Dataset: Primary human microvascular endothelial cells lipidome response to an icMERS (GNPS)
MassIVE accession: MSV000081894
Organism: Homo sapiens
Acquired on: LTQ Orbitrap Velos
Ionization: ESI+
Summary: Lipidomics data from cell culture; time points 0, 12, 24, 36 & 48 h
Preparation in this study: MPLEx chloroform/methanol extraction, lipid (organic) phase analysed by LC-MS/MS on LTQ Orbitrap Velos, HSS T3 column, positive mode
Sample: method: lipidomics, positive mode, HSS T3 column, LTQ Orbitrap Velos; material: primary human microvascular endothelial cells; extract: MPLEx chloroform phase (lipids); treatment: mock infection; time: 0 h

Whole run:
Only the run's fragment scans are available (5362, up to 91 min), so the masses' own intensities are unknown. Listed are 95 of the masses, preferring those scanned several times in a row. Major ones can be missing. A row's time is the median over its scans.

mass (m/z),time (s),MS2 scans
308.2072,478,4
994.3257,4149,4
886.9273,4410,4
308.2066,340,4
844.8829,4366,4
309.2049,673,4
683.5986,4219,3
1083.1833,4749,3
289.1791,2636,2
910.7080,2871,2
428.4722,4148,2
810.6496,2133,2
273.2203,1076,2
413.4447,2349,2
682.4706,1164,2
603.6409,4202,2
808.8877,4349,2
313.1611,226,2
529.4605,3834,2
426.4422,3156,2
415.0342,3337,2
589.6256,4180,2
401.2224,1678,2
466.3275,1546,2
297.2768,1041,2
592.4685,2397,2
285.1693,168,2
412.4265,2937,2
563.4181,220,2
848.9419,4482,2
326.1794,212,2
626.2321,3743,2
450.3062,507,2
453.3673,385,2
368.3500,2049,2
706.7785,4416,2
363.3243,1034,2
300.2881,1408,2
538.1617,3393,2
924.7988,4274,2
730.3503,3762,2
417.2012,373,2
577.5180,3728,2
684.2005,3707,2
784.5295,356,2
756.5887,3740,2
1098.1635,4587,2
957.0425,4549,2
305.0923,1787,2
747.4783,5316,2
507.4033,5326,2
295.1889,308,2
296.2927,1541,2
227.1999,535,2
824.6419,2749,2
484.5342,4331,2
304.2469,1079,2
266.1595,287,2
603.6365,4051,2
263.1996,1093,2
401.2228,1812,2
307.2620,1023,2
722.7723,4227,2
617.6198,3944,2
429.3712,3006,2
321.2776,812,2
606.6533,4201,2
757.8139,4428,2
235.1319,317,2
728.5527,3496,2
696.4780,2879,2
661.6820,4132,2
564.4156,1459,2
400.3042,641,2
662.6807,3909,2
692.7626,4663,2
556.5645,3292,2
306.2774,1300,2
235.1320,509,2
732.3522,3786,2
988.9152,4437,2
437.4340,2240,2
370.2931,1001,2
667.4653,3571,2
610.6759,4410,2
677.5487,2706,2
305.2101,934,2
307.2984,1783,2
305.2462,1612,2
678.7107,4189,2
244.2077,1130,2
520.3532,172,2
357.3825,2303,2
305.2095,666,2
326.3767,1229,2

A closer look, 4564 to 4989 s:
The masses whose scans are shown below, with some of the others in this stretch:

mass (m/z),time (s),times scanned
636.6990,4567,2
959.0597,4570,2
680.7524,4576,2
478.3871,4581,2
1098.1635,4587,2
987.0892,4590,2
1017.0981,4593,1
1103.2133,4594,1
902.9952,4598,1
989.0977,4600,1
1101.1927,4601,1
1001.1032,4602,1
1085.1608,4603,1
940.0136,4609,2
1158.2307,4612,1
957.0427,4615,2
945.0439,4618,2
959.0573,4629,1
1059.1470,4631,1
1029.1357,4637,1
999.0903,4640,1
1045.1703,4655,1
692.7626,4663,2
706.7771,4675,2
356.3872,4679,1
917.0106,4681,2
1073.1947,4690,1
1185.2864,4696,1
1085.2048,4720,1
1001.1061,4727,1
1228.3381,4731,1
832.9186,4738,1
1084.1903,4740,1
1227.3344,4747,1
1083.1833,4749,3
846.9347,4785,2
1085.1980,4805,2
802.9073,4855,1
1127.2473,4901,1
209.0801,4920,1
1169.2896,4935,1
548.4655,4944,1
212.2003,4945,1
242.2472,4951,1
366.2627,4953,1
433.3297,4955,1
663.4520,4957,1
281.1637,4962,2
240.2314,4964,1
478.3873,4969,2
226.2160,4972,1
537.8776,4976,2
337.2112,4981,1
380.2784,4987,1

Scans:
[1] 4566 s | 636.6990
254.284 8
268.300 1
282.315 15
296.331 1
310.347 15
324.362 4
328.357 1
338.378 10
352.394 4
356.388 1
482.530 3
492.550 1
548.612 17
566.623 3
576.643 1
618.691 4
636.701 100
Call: C43H90NO+; most likely C43H89NO as [M+H]+. No structure assigned. Confidence 0.82. Likely class: Organonitrogen compounds.
Fragment ions: m/z 254.284 C17H36N+ | m/z 268.300 C18H38N+ | m/z 282.315 C19H40N+ | m/z 296.331 C20H42N+ | m/z 310.347 C21H44N+ | m/z 324.362 C22H46N+ | m/z 338.378 C23H48N+ | m/z 352.394 C24H50N+ | m/z 356.388 C23H50NO+ | m/z 482.530 C32H68NO+ | m/z 548.612 C38H78N+ (C5H12O lost) | m/z 566.623 C38H80NO+ (C5H10 lost) | m/z 618.691 C43H88N+ (H2O lost) | m/z 636.701 C43H90NO+ (precursor)

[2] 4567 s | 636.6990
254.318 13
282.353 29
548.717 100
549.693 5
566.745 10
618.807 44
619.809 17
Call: The ion is C43H90NO+. This scan alone may not settle the call.

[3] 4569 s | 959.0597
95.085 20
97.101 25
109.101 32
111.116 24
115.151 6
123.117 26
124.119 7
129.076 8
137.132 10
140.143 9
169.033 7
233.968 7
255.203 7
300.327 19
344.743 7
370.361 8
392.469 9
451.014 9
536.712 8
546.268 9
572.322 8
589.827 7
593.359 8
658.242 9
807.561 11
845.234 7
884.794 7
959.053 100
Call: Low-mass fragments fit 140.143 C9H18N+, 137.132 C10H17+, 123.117 C9H15+, 111.116 C8H15+, 109.101 C8H13+, 97.101 C7H13+, 95.085 C7H11+.

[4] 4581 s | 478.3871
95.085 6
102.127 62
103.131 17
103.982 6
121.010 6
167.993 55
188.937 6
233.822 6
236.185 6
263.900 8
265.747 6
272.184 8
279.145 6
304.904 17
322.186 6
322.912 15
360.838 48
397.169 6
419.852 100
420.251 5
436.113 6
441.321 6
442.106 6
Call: Low-mass fragments fit 102.127 C6H16N+, 95.085 C7H11+.

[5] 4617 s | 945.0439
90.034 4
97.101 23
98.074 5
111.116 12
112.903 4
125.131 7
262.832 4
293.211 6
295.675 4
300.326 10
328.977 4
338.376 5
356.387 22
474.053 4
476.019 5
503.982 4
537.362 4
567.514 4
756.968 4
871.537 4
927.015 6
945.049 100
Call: Low-mass fragments fit 125.131 C9H17+, 111.116 C8H15+, 97.101 C7H13+, 90.034 C6H4N+.

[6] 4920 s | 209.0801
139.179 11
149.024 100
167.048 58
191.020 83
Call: Ion formula probably C11H13O4+. This scan alone may not settle the call. Some main peaks are unassigned, so the spectrum may be mixed.

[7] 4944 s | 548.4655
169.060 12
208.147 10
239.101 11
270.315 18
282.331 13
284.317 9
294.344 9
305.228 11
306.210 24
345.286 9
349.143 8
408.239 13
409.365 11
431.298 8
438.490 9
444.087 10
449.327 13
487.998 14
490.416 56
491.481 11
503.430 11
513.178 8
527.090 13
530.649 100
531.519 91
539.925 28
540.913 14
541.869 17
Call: Ion formula probably C34H62NO4+. This scan alone may not settle the call. Some main peaks are unassigned, so the spectrum may be mixed.

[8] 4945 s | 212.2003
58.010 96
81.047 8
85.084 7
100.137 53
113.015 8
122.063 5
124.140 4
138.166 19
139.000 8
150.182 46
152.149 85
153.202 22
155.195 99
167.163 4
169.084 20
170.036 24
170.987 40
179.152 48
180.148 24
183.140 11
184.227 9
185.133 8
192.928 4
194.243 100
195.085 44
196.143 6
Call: Ion formula probably C13H26NO+. Some main peaks are unassigned, so the spectrum may be mixed.

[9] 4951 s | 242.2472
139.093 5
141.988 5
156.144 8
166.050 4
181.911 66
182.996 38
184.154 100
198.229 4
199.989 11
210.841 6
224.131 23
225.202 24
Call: Ion formula probably C15H32NO+. This scan alone may not settle the call. Some main peaks are unassigned, so the spectrum may be mixed.

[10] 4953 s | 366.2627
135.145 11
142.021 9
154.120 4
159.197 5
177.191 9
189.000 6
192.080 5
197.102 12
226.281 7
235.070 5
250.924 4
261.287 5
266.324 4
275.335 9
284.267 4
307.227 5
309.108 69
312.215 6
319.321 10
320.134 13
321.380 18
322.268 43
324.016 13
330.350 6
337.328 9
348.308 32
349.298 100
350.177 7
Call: Ion formula probably C21H36NO4+. Some main peaks are unassigned, so the spectrum may be mixed.

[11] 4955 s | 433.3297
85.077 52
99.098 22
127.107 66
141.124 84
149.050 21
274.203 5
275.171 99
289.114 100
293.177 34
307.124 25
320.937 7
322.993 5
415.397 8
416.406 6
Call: Ion formula probably C27H45O4+. This scan alone may not settle the call. Some main peaks are unassigned, so the spectrum may be mixed.

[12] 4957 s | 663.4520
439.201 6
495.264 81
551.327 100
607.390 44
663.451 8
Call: Likely Tris(2,4-di-tert-butylphenyl)phosphate, CC(C)(C)c1ccc(OP(=O)(Oc2ccc(C(C)(C)C)cc2C(C)(C)C)Oc2ccc(C(C)(C)C)cc2C(C)(C)C)c(C(C)(C)C)c1 or a close isomer (C42H63O4P, [M+H]+). Confidence 0.75. Likely class: Organic phosphoric acids and derivatives.
Fragment ions: m/z 439.201 C26H32O4P+ | m/z 495.264 C30H40O4P+ | m/z 551.327 C34H48O4P+ | m/z 607.390 C38H56O4P+ (C4H8 lost) | m/z 663.451 C42H64O4P+ (precursor)
Chance of each structure for C42H63O4P [M+H]+: Tris(2,4-di-tert-butylphenyl)phosphate, CC(C)(C)c1ccc(OP(=O)(Oc2ccc(C(C)(C)C)cc2C(C)(C)C)Oc2ccc(C(C)(C)C)cc2C(C)(C)C)c(C(C)(C)C)c1 (43%) | tris(3,5-ditert-butylphenyl) phosphate, CC(C)(C)c1cc(OP(=O)(Oc2cc(C(C)(C)C)cc(C(C)(C)C)c2)Oc2cc(C(C)(C)C)cc(C(C)(C)C)c2)cc(C(C)(C)C)c1 (4%) | none of these (53%)

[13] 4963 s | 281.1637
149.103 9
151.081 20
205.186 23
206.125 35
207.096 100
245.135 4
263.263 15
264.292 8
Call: Ion formula probably C18H21N2O+. This scan alone may not settle the call. Some main peaks are unassigned, so the spectrum may be mixed.

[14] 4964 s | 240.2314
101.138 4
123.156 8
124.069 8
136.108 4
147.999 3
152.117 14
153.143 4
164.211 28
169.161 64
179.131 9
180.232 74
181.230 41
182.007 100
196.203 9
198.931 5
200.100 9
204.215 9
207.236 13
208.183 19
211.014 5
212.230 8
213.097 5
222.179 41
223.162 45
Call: Ion formula probably C15H30NO+. Some main peaks are unassigned, so the spectrum may be mixed.

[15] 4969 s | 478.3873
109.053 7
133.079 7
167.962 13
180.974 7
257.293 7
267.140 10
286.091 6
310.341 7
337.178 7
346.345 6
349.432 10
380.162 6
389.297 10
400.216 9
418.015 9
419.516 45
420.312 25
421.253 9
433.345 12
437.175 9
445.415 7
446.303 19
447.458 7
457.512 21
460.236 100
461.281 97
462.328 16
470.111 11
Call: Ion formula probably C29H52NO4+. Some main peaks are unassigned, so the spectrum may be mixed.

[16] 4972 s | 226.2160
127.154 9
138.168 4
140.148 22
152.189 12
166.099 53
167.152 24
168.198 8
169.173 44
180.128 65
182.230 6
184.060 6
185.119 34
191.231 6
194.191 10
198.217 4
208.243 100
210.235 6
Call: Ion formula probably C14H28NO+. This ion alone may not settle the call. Some main peaks are unassigned, so the spectrum may be mixed.

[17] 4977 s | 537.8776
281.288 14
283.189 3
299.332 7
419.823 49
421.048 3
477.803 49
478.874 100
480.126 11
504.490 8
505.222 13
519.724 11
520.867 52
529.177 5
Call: Reads as inorganic or metal-containing ion. This scan alone may not settle the call. Confidence 0.78.

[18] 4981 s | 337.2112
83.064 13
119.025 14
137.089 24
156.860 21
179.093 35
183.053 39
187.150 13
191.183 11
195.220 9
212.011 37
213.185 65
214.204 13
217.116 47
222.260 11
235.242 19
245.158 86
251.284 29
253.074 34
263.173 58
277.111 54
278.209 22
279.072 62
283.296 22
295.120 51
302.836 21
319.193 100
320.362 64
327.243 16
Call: Ion formula probably C18H29N2O4+. Some main peaks are unassigned, so the spectrum may be mixed.

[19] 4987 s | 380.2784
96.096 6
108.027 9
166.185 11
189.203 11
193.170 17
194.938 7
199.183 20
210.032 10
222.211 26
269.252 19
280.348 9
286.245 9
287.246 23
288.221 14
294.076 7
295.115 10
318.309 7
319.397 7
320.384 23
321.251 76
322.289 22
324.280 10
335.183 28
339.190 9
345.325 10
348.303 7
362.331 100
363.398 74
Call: Ion formula probably C22H38NO4+. This scan alone may not settle the call. Some main peaks are unassigned, so the spectrum may be mixed.

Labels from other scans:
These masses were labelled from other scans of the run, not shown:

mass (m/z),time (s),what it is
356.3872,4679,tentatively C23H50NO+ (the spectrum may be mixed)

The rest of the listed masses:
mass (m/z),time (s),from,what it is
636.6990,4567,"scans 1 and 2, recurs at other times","probably C43H89NO [M+H]+ (perhaps background, or a peak's tail)"
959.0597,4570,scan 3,unknown
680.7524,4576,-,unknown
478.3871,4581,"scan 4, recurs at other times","unknown (perhaps background, or a peak's tail)"
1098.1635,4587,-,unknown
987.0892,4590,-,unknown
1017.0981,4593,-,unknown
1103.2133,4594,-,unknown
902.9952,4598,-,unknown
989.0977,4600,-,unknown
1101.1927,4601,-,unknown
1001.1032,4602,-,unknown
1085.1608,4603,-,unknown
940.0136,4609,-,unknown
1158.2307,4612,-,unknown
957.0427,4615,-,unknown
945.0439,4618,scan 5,unknown
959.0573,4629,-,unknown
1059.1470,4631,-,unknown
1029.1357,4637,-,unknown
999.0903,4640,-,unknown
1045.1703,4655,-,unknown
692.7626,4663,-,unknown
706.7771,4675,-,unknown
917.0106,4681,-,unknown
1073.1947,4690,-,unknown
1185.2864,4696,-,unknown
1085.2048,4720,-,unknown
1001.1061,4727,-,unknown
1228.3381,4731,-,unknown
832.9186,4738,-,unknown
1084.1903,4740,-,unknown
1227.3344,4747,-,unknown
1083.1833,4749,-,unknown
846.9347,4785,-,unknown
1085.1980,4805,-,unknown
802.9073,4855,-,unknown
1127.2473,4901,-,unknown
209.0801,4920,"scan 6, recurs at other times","tentatively C11H13O4+ (the spectrum may be mixed) (perhaps background, or a peak's tail)"
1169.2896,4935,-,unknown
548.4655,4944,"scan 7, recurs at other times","tentatively C34H62NO4+ (the spectrum may be mixed) (perhaps background, or a peak's tail)"
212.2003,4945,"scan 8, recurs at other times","tentatively C13H26NO+ (the spectrum may be mixed) (perhaps background, or a peak's tail)"
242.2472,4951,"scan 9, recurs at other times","tentatively C15H32NO+ (the spectrum may be mixed) (perhaps background, or a peak's tail)"
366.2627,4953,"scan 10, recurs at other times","tentatively C21H36NO4+ (the spectrum may be mixed) (perhaps background, or a peak's tail)"
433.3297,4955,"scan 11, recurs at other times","tentatively C27H45O4+ (the spectrum may be mixed) (perhaps background, or a peak's tail)"
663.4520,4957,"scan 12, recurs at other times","likely Tris(2,4-di-tert-butylphenyl)phosphate or an isomer, C42H63O4P [M+H]+, usually a lab contaminant (perhaps background, or a peak's tail)"
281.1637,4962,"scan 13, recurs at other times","tentatively C18H21N2O+ (the spectrum may be mixed) (perhaps background, or a peak's tail)"
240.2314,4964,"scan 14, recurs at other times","tentatively C15H30NO+ (the spectrum may be mixed) (perhaps background, or a peak's tail)"
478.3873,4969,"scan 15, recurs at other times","tentatively C29H52NO4+ (the spectrum may be mixed) (perhaps background, or a peak's tail)"
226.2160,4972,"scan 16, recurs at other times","tentatively C14H28NO+ (the spectrum may be mixed) (perhaps background, or a peak's tail)"
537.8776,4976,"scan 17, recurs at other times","probably an inorganic or metal-containing ion (perhaps background, or a peak's tail)"
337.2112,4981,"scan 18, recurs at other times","tentatively C18H29N2O4+ (the spectrum may be mixed) (perhaps background, or a peak's tail)"
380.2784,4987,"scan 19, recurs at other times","tentatively C22H38NO4+ (the spectrum may be mixed) (perhaps background, or a peak's tail)"